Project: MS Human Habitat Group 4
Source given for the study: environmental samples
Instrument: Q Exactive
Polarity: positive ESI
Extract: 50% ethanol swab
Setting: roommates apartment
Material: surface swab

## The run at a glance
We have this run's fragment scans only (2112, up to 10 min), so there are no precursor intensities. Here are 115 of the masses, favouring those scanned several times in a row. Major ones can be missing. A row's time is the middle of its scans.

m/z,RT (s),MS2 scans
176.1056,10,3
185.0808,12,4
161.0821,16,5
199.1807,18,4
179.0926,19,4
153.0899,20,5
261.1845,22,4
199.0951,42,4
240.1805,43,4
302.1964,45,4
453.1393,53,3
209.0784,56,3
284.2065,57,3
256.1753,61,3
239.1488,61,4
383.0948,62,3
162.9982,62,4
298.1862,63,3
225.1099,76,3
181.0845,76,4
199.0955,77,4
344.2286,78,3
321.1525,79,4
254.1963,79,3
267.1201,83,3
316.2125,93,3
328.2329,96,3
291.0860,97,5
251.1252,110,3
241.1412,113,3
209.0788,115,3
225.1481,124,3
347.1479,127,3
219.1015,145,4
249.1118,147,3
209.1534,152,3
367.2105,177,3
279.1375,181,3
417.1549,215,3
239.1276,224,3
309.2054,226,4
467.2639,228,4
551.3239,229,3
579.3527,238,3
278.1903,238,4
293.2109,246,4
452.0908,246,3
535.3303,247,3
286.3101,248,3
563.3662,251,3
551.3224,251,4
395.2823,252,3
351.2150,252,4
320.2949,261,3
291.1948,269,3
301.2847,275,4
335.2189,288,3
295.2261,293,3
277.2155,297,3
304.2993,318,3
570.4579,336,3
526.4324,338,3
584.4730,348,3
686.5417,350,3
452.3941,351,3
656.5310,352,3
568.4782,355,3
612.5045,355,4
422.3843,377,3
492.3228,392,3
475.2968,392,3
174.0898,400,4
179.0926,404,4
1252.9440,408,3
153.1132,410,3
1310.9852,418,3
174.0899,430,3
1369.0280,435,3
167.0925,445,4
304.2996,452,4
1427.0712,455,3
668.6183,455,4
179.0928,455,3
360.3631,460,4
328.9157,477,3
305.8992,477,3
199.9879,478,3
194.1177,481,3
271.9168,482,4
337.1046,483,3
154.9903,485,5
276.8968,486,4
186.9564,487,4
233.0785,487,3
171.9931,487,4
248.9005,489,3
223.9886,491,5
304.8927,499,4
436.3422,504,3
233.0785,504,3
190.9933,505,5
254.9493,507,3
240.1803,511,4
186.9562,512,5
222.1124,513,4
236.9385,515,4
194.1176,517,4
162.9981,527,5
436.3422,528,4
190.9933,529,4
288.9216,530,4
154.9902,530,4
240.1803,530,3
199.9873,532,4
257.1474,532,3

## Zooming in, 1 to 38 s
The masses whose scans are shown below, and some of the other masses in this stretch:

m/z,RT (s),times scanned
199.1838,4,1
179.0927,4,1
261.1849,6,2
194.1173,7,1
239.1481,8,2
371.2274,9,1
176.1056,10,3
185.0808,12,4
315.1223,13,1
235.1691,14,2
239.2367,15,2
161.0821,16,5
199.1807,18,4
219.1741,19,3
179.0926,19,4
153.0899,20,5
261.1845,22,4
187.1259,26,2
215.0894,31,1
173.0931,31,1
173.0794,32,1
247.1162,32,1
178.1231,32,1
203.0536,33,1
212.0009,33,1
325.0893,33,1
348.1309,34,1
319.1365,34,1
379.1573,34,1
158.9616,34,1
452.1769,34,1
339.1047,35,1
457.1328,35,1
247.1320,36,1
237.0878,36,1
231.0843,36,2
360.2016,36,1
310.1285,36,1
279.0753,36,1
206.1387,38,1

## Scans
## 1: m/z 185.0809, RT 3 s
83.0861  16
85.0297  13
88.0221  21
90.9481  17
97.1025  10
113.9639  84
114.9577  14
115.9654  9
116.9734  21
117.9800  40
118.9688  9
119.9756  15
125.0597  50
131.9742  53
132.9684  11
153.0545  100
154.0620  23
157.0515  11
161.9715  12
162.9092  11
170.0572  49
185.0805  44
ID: Likely formula C9H12O4 ([M+H]+, ion C9H13O4+). Some main peaks are unassigned, so the spectrum may be mixed.

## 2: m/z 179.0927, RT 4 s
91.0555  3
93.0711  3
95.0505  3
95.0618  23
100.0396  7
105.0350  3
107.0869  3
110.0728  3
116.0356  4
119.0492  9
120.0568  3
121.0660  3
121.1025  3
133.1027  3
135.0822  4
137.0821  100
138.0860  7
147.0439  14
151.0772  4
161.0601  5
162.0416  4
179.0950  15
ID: Best ion formula, uncertain: C8H11N4O+. (p = 0.80)

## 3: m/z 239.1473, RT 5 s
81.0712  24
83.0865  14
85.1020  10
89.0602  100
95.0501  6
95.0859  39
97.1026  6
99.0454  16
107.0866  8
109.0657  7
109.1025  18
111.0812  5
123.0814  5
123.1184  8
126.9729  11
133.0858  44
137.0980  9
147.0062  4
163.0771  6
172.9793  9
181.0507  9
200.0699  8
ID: Likely pentaethylene glycol, OCCOCCOCCOCCOCCO (C10H22O6, [M+H]+). (p = 0.74). Class: Organooxygen compounds.
Possible structures for C10H22O6 [M+H]+ (probability):
  pentaethylene glycol, OCCOCCOCCOCCOCCO, p=0.74
  none of these, p=0.26

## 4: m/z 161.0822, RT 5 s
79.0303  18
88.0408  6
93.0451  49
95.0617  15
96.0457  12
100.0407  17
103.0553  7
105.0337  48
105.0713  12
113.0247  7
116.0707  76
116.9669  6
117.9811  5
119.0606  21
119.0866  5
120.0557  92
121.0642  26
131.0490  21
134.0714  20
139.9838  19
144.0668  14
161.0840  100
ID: Precursor loses HCN to 134.0714. Small ions: 134.0714 C7H8N3+, 120.0557 C6H6N3+, 119.0606 C7H7N2+, 93.0451 C5H5N2+.

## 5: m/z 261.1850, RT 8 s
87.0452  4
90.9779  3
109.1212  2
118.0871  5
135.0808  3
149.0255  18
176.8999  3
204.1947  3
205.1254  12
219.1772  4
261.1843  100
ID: Best ion formula, uncertain: C17H25O2+. This spectrum alone may not be enough to confirm it.

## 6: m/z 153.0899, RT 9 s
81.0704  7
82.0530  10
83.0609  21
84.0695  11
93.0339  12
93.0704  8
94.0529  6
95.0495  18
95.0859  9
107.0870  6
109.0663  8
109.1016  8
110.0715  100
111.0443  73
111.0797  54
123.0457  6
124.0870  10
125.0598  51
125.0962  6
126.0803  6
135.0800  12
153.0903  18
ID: Precursor loses H2O to 135.0800, C2H4 to 125.0598, C2H2O to 111.0797, C3H6 to 111.0443. Small ions: 125.0598 C7H9O2+, 111.0443 C6H7O2+, 95.0495 C6H7O+, 93.0339 C6H5O+, 83.0609 C4H7N2+.

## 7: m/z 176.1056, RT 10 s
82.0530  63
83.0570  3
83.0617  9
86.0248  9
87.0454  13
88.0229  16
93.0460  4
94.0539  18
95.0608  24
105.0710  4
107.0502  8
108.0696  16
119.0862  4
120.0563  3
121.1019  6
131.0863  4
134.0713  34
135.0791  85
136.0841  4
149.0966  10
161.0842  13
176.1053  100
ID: Small ions: 149.0966 C10H13O+, 134.0713 C7H8N3+, 121.1019 C9H13+.

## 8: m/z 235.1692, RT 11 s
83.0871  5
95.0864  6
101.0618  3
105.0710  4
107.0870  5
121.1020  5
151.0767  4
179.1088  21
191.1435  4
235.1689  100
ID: Best ion formula, uncertain: C15H23O2+.

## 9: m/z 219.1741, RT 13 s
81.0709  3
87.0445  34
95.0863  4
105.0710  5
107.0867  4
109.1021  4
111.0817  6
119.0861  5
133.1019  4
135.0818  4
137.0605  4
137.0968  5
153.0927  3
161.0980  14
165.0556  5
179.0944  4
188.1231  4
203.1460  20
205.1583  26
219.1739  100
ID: Best ion formula, uncertain: C15H23O+.

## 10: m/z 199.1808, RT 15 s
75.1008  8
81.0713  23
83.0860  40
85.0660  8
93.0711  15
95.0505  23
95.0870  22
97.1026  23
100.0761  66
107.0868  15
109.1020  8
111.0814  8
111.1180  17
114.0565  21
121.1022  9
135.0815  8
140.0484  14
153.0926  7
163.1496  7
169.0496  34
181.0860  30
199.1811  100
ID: Best ion formula, uncertain: C11H23N2O+. A better scan would help confirm this.

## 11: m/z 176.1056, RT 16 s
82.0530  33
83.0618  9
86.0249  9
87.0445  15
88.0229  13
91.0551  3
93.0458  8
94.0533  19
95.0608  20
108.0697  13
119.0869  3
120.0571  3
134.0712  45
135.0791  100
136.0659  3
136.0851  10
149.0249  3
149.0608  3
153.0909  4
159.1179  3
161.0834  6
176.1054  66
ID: Small ions: 134.0712 C7H8N3+.

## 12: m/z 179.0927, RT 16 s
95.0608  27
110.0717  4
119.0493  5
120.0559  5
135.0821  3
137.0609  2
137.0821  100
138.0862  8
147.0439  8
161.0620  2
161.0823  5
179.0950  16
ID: Best ion formula, uncertain: C8H11N4O+. (p = 0.80)

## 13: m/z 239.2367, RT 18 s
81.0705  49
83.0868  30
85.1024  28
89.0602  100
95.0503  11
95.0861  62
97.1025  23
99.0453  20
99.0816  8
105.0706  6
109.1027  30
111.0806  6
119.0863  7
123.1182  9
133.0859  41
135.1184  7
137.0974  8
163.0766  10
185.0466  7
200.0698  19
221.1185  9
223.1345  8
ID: Best ion formula, uncertain: C16H31O+. This spectrum alone may not be enough to confirm it.

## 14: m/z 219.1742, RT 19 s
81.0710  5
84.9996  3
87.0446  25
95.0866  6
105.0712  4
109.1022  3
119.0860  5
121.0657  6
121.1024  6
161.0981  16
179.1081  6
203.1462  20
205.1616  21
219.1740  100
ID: Best ion formula, uncertain: C15H23O+.

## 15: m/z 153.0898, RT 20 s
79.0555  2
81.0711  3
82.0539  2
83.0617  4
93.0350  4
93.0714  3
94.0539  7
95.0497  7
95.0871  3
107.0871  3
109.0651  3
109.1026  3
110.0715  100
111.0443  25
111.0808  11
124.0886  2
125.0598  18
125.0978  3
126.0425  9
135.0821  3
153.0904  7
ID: Likely formula C9H12O2 ([M+H]+, ion C9H13O2+).

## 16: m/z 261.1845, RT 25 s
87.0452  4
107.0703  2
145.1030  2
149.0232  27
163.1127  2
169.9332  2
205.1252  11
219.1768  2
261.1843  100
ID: Best ion formula, uncertain: C17H25O2+. This spectrum alone may not be enough to confirm it.

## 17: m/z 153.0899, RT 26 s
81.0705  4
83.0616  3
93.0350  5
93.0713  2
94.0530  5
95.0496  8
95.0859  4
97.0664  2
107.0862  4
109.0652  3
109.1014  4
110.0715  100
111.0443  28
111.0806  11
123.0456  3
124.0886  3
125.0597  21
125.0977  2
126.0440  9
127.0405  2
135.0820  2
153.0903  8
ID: Likely formula C9H12O2 ([M+H]+, ion C9H13O2+).

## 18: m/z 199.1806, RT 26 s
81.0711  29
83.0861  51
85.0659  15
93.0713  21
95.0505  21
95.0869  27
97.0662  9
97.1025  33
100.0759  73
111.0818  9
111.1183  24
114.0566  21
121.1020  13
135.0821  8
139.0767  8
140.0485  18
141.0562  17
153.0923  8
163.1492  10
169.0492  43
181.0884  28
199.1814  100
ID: Best ion formula, uncertain: C11H23N2O+. A better scan would help confirm this.

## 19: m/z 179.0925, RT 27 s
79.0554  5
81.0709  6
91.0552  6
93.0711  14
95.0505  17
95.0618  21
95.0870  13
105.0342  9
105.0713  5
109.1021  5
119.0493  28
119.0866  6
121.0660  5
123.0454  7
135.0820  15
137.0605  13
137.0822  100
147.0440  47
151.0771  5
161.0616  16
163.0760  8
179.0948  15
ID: Best ion formula, uncertain: C8H11N4O+. A better scan would help confirm this.

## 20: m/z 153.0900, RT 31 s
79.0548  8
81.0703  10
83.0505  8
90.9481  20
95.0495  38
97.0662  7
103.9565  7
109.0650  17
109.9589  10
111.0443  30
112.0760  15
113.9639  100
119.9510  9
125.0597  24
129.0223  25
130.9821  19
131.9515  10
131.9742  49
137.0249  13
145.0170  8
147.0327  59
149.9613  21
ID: Best ion formula, uncertain: C9H13O2+. A better scan would help confirm this. Some main peaks are unassigned, so the spectrum may be mixed.

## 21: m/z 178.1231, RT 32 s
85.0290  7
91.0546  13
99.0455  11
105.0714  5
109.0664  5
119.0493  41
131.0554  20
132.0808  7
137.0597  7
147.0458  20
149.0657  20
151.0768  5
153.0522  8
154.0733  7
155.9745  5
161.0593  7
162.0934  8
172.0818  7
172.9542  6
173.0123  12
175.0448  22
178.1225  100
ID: Ion formula C11H16NO+; adduct and structure open. A better scan would help confirm this.

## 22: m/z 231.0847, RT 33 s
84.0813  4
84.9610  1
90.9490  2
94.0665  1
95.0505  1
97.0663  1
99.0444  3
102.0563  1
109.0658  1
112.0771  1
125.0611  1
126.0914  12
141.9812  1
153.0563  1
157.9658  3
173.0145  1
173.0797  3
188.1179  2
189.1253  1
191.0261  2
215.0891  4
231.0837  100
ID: Small ions: 126.0914 C7H12NO+, 99.0444 C5H7O2+, 84.0813 C5H10N+. Possible markers: 84.0813 (lysine or pipecolate immonium).

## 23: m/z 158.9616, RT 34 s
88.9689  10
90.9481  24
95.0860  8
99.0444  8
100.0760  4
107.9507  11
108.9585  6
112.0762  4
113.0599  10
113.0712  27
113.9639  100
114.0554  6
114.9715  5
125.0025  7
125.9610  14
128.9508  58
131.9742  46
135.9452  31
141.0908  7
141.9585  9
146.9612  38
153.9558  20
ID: Reads as salt cluster ion. (p = 0.80)

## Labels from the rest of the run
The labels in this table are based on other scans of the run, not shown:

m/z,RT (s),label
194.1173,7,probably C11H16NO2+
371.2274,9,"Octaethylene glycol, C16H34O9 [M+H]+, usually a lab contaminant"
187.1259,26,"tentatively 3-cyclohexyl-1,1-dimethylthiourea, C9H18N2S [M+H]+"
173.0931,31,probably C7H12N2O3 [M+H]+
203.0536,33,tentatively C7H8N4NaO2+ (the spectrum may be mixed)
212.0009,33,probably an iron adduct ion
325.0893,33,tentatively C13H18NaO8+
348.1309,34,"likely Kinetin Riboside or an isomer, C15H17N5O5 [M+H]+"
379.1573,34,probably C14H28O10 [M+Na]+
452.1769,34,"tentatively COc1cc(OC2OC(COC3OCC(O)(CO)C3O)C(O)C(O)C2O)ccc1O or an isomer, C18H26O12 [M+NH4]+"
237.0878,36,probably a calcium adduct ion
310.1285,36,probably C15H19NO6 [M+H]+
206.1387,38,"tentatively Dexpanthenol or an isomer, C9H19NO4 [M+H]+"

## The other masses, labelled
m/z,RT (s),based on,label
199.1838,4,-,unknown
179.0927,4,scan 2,tentatively C8H11N4O+
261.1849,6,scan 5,tentatively C17H25O2+
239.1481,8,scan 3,"likely pentaethylene glycol, C10H22O6 [M+H]+, usually a lab contaminant"
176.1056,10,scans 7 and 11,unknown
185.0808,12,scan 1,probably C9H12O4 [M+H]+ (the spectrum may be mixed)
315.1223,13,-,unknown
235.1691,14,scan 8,tentatively C15H23O2+
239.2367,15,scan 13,tentatively C16H31O+
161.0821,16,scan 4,unknown
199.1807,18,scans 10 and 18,tentatively C11H23N2O+
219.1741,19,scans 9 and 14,tentatively C15H23O+
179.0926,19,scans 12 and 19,tentatively C8H11N4O+
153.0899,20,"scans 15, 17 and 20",probably C9H12O2 [M+H]+
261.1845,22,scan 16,tentatively C17H25O2+
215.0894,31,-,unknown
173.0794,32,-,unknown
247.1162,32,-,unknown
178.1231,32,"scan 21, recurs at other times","probably C11H16NO+ (perhaps background, or a peak's tail)"
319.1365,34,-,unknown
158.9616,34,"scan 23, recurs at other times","probably a salt cluster ion (perhaps background, or a peak's tail)"
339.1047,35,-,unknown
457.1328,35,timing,probably [M+Na]+ of the molecule that gives 452.1769 (C18H26O12)
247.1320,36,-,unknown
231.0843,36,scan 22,unknown
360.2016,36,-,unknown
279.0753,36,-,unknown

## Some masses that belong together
- At 34 s, 2 masses probably come from one molecule, tentatively COc1cc(OC2OC(COC3OCC(O)(CO)C3O)C(O)C(O)C2O)ccc1O or an isomer (C18H26O12): 452.1769 [M+NH4]+ and 457.1328 [M+Na]+.